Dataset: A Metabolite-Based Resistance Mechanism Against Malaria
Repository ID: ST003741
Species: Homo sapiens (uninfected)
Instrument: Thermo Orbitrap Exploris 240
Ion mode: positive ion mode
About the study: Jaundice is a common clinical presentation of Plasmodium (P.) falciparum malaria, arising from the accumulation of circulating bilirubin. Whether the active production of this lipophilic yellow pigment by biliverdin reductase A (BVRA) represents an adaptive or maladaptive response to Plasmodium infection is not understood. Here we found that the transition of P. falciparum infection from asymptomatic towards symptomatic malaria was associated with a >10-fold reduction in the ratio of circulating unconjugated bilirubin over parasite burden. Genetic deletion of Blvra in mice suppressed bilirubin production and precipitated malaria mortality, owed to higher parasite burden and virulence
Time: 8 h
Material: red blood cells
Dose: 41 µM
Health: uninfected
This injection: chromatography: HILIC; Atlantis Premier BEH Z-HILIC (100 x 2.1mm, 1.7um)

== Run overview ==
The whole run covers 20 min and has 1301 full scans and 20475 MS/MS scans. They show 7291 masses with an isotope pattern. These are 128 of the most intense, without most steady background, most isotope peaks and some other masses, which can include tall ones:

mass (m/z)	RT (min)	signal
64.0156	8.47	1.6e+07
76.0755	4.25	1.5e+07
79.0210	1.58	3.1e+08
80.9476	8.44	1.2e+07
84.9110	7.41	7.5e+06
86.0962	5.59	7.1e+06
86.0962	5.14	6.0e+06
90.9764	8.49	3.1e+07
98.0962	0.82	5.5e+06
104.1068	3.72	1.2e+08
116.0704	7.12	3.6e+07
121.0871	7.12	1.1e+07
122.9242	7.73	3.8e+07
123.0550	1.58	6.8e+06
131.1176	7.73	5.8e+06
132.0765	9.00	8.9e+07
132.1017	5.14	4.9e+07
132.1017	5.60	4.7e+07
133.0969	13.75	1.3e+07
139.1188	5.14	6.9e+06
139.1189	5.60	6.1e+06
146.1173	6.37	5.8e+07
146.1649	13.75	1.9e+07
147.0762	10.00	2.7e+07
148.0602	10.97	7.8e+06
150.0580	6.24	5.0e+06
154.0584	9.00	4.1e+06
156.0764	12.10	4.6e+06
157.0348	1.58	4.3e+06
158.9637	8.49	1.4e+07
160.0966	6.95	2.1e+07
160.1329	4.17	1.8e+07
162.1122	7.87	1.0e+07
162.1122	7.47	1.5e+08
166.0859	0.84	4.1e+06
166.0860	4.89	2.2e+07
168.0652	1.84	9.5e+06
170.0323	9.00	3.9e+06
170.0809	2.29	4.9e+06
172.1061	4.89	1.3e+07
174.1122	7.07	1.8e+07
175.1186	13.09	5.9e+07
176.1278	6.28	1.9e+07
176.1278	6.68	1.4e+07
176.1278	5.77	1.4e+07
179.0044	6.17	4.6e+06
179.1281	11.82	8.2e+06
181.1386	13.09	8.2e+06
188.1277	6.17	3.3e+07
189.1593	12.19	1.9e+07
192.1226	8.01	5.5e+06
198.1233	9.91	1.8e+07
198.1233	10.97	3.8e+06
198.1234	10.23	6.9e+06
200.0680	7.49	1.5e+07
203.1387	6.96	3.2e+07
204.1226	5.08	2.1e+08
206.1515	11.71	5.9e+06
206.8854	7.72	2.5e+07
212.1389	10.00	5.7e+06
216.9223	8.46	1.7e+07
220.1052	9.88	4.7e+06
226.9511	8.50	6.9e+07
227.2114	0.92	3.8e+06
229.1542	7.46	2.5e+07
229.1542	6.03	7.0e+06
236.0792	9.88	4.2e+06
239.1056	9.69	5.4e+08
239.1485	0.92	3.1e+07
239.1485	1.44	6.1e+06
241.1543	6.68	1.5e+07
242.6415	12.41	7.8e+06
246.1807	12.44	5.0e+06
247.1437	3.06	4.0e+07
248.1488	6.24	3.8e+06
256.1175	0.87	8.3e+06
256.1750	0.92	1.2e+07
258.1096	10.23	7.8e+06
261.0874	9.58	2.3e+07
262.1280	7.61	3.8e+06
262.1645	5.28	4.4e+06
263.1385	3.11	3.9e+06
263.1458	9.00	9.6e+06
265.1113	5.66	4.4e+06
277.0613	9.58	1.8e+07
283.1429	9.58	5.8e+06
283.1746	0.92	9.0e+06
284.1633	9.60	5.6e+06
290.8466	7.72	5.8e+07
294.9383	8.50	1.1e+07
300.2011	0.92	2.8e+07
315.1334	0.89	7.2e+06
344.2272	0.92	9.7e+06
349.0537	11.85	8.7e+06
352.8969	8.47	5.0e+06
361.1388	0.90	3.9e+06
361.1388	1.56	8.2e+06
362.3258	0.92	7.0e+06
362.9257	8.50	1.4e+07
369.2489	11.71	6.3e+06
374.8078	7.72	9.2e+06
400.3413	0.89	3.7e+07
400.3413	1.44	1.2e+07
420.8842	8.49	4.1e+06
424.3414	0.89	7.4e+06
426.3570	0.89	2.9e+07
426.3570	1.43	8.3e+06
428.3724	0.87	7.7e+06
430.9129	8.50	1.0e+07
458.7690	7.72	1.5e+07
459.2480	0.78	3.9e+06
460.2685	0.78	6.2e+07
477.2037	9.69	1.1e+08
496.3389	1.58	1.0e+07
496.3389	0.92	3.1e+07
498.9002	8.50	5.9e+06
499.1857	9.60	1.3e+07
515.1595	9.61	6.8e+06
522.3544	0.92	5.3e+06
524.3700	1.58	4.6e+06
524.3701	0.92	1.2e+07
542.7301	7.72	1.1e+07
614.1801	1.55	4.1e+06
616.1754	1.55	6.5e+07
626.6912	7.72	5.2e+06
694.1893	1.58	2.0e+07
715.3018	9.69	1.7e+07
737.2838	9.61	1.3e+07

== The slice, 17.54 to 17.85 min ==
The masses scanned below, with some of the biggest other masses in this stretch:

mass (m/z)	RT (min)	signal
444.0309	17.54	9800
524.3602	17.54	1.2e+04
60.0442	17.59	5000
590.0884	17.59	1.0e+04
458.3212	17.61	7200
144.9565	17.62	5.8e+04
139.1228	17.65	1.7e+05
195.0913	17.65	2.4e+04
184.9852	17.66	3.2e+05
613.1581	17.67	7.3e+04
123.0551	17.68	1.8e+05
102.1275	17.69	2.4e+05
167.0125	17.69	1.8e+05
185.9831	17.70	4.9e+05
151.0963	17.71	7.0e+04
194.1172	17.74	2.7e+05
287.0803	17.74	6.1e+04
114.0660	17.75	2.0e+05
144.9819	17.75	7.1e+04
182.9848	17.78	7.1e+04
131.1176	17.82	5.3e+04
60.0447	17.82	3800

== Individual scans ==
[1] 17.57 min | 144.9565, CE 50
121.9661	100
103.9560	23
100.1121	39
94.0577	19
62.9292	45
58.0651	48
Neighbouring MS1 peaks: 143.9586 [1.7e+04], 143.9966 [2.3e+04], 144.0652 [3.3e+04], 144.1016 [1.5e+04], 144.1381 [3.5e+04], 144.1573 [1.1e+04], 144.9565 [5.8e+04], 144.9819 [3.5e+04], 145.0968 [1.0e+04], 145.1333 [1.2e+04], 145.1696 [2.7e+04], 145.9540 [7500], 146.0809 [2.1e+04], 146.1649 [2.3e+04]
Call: Reads as inorganic or metal-containing ion. The spectrum may be mixed.

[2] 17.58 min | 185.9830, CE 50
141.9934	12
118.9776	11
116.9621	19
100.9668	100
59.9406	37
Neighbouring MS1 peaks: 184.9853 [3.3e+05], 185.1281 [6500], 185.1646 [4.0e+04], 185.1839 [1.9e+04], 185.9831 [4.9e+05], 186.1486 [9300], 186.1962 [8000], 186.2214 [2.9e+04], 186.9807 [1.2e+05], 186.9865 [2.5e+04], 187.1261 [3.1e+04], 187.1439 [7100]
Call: Reads as inorganic or metal-containing ion.

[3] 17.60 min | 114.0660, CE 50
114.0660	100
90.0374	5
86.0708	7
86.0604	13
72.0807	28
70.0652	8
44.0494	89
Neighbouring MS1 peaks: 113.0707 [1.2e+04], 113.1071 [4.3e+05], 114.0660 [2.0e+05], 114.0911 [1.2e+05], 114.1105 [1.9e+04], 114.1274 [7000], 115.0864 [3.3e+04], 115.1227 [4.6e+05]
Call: Likely Creatinine, CN1CC(=O)NC1=N (C4H7N3O, [M+H]+). Class: Carboxylic acids and derivatives.
Assigned peaks: 44.0494: C2H6N+; 86.0708: C3H8N3+; 114.0660: precursor
Ranked candidates for C4H7N3O [M+H]+: Creatinine, CN1CC(=O)NC1=N 87%; other 13%

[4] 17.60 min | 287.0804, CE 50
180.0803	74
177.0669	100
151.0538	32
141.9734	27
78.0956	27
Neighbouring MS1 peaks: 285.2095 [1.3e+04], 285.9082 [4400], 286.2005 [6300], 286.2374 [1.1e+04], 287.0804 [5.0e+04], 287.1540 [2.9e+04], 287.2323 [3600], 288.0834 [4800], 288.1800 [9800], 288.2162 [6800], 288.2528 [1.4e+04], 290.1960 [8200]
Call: Tentative composition C9H21O6P2+. This scan alone may not settle the call. Some main peaks are unassigned, so the spectrum may be mixed.

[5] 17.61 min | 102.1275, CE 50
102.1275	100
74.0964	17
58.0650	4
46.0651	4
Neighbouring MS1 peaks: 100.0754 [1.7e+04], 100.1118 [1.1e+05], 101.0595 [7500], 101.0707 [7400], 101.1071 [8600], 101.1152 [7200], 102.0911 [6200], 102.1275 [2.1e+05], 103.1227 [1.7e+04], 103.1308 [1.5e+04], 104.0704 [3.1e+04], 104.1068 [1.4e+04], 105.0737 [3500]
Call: Likely Triethylamine, CCN(CC)CC (C6H15N, [M+H]+). Class: Organonitrogen compounds.
Assigned peaks: 46.0651: C2H8N+; 58.0650: C3H8N+; 74.0964: C4H12N+; 102.1275: precursor
Ranked candidates for C6H15N [M+H]+: Triethylamine, CCN(CC)CC 71%; other 29%

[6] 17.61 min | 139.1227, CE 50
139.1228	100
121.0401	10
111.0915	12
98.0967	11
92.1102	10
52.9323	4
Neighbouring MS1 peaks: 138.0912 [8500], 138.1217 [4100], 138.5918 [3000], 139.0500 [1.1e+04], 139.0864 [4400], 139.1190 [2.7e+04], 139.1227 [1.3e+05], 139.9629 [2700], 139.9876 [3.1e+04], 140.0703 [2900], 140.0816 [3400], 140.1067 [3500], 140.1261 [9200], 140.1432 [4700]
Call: Composition C8H15N2+; not identified further.

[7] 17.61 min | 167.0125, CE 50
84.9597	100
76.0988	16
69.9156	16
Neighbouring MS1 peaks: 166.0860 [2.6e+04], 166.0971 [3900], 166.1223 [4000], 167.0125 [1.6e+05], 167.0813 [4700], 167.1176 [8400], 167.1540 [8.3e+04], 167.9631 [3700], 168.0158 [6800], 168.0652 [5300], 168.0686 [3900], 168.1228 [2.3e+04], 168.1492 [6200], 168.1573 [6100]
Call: Reads as inorganic or metal-containing ion. This scan alone may not settle the call.

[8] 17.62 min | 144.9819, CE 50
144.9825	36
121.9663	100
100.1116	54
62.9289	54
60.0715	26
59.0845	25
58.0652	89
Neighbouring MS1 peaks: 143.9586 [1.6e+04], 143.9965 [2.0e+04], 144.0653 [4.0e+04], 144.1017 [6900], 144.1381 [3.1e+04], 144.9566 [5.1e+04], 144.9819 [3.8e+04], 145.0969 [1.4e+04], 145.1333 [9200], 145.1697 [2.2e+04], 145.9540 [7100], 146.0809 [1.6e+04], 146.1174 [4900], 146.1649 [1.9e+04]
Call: Reads as inorganic or metal-containing ion. This scan alone may not settle the call. The spectrum may be mixed.

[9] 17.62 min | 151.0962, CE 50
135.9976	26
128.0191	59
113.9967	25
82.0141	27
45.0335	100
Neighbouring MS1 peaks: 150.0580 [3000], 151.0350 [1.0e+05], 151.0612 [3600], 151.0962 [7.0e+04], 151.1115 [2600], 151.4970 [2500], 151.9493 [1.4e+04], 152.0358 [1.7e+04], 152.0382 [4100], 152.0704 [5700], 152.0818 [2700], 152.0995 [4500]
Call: C6H15O4+; most likely C6H14O4 as [M+H]+. No structure assigned. Some main peaks are unassigned, so the spectrum may be mixed. The spectrum may be mixed.

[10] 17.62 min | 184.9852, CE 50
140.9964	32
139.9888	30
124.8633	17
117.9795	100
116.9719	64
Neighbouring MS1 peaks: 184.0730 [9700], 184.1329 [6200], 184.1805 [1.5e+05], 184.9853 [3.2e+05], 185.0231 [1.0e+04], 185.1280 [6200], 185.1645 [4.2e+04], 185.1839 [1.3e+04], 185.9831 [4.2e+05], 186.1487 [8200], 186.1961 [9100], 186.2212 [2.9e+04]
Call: Reads as inorganic or metal-containing ion.

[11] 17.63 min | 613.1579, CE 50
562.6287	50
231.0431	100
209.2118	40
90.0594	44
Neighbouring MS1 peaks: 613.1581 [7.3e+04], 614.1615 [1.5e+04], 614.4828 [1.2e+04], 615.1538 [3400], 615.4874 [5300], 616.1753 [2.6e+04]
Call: Tentative composition C21H34NaO19+. Some main peaks are unassigned, so the spectrum may be mixed.

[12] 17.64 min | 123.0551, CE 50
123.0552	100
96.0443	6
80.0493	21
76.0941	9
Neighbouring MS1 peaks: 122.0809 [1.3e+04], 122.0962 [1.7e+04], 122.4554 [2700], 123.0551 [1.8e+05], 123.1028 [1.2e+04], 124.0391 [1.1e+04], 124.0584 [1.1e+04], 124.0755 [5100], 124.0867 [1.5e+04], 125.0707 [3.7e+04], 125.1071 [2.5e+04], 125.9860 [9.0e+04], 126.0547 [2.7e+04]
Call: Tentatively Nicotinamide, NC(=O)c1cccnc1 (C6H6N2O, [M+H]+).
Assigned peaks: 80.0493: C5H6N+; 96.0443: C5H6NO+; 123.0552: precursor
Ranked candidates for C6H6N2O [M+H]+: Nicotinamide, NC(=O)c1cccnc1 51%; Isonicotinamide, NC(=O)c1ccncc1 16%; other 33%

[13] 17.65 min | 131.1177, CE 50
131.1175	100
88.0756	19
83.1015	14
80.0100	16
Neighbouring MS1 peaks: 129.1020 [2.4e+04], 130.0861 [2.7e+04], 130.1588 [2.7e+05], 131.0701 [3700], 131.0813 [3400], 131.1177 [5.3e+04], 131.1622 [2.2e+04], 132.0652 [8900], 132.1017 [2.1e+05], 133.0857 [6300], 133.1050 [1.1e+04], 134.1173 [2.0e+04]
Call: C6H15N2O+; most likely C6H14N2O as [M+H]+. No structure assigned.

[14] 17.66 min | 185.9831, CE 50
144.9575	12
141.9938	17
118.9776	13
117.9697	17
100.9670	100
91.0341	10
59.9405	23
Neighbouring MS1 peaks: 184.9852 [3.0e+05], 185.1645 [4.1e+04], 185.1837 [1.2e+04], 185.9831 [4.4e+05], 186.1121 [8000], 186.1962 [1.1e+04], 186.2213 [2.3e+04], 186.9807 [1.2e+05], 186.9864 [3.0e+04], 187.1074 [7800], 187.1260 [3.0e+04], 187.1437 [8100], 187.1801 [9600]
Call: Reads as inorganic or metal-containing ion.

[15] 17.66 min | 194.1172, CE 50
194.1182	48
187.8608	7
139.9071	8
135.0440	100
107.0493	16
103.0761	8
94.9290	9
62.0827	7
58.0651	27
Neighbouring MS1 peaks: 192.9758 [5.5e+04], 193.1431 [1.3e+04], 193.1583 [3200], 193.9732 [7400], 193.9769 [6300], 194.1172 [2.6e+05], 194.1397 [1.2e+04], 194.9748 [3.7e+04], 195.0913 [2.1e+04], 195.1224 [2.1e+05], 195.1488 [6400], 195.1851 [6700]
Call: Neutral losses: C3H9N to 135.0440.

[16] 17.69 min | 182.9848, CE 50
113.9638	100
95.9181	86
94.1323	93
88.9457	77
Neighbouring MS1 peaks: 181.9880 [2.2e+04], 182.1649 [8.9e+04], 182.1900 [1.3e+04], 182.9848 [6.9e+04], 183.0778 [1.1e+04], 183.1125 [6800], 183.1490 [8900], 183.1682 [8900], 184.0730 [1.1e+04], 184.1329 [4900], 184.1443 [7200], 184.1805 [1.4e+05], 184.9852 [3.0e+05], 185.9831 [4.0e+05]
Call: Reads as inorganic or metal-containing ion.

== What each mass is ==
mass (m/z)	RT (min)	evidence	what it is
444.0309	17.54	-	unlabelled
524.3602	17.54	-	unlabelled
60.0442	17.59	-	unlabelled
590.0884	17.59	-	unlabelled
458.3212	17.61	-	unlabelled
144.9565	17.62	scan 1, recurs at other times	probably an inorganic or metal-containing ion (perhaps background, or a peak's tail)
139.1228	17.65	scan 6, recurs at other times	probably C8H15N2+ (perhaps background, or a peak's tail)
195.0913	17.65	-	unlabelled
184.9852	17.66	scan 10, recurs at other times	probably an inorganic or metal-containing ion (perhaps background, or a peak's tail)
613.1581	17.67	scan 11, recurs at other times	tentatively C21H34NaO19+ (the spectrum may be mixed) (perhaps background, or a peak's tail)
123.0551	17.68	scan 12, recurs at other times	tentatively Nicotinamide, C6H6N2O [M+H]+ (perhaps background, or a peak's tail)
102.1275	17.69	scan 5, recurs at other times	likely Triethylamine, C6H15N [M+H]+, usually a lab contaminant (perhaps background, or a peak's tail)
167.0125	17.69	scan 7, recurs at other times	probably an inorganic or metal-containing ion (perhaps background, or a peak's tail)
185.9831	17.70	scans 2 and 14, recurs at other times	probably an inorganic or metal-containing ion (perhaps background, or a peak's tail)
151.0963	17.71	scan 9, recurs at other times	probably C6H14O4 [M+H]+ (the spectrum may be mixed) (perhaps background, or a peak's tail)
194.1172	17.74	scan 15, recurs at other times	unlabelled (perhaps background, or a peak's tail)
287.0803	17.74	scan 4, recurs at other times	tentatively C9H21O6P2+ (the spectrum may be mixed) (perhaps background, or a peak's tail)
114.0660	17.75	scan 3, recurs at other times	likely Creatinine, C4H7N3O [M+H]+ (perhaps background, or a peak's tail)
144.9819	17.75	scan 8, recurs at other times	probably an inorganic or metal-containing ion (perhaps background, or a peak's tail)
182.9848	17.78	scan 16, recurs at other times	probably an inorganic or metal-containing ion (perhaps background, or a peak's tail)
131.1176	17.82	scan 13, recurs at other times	probably C6H14N2O [M+H]+ (perhaps background, or a peak's tail)
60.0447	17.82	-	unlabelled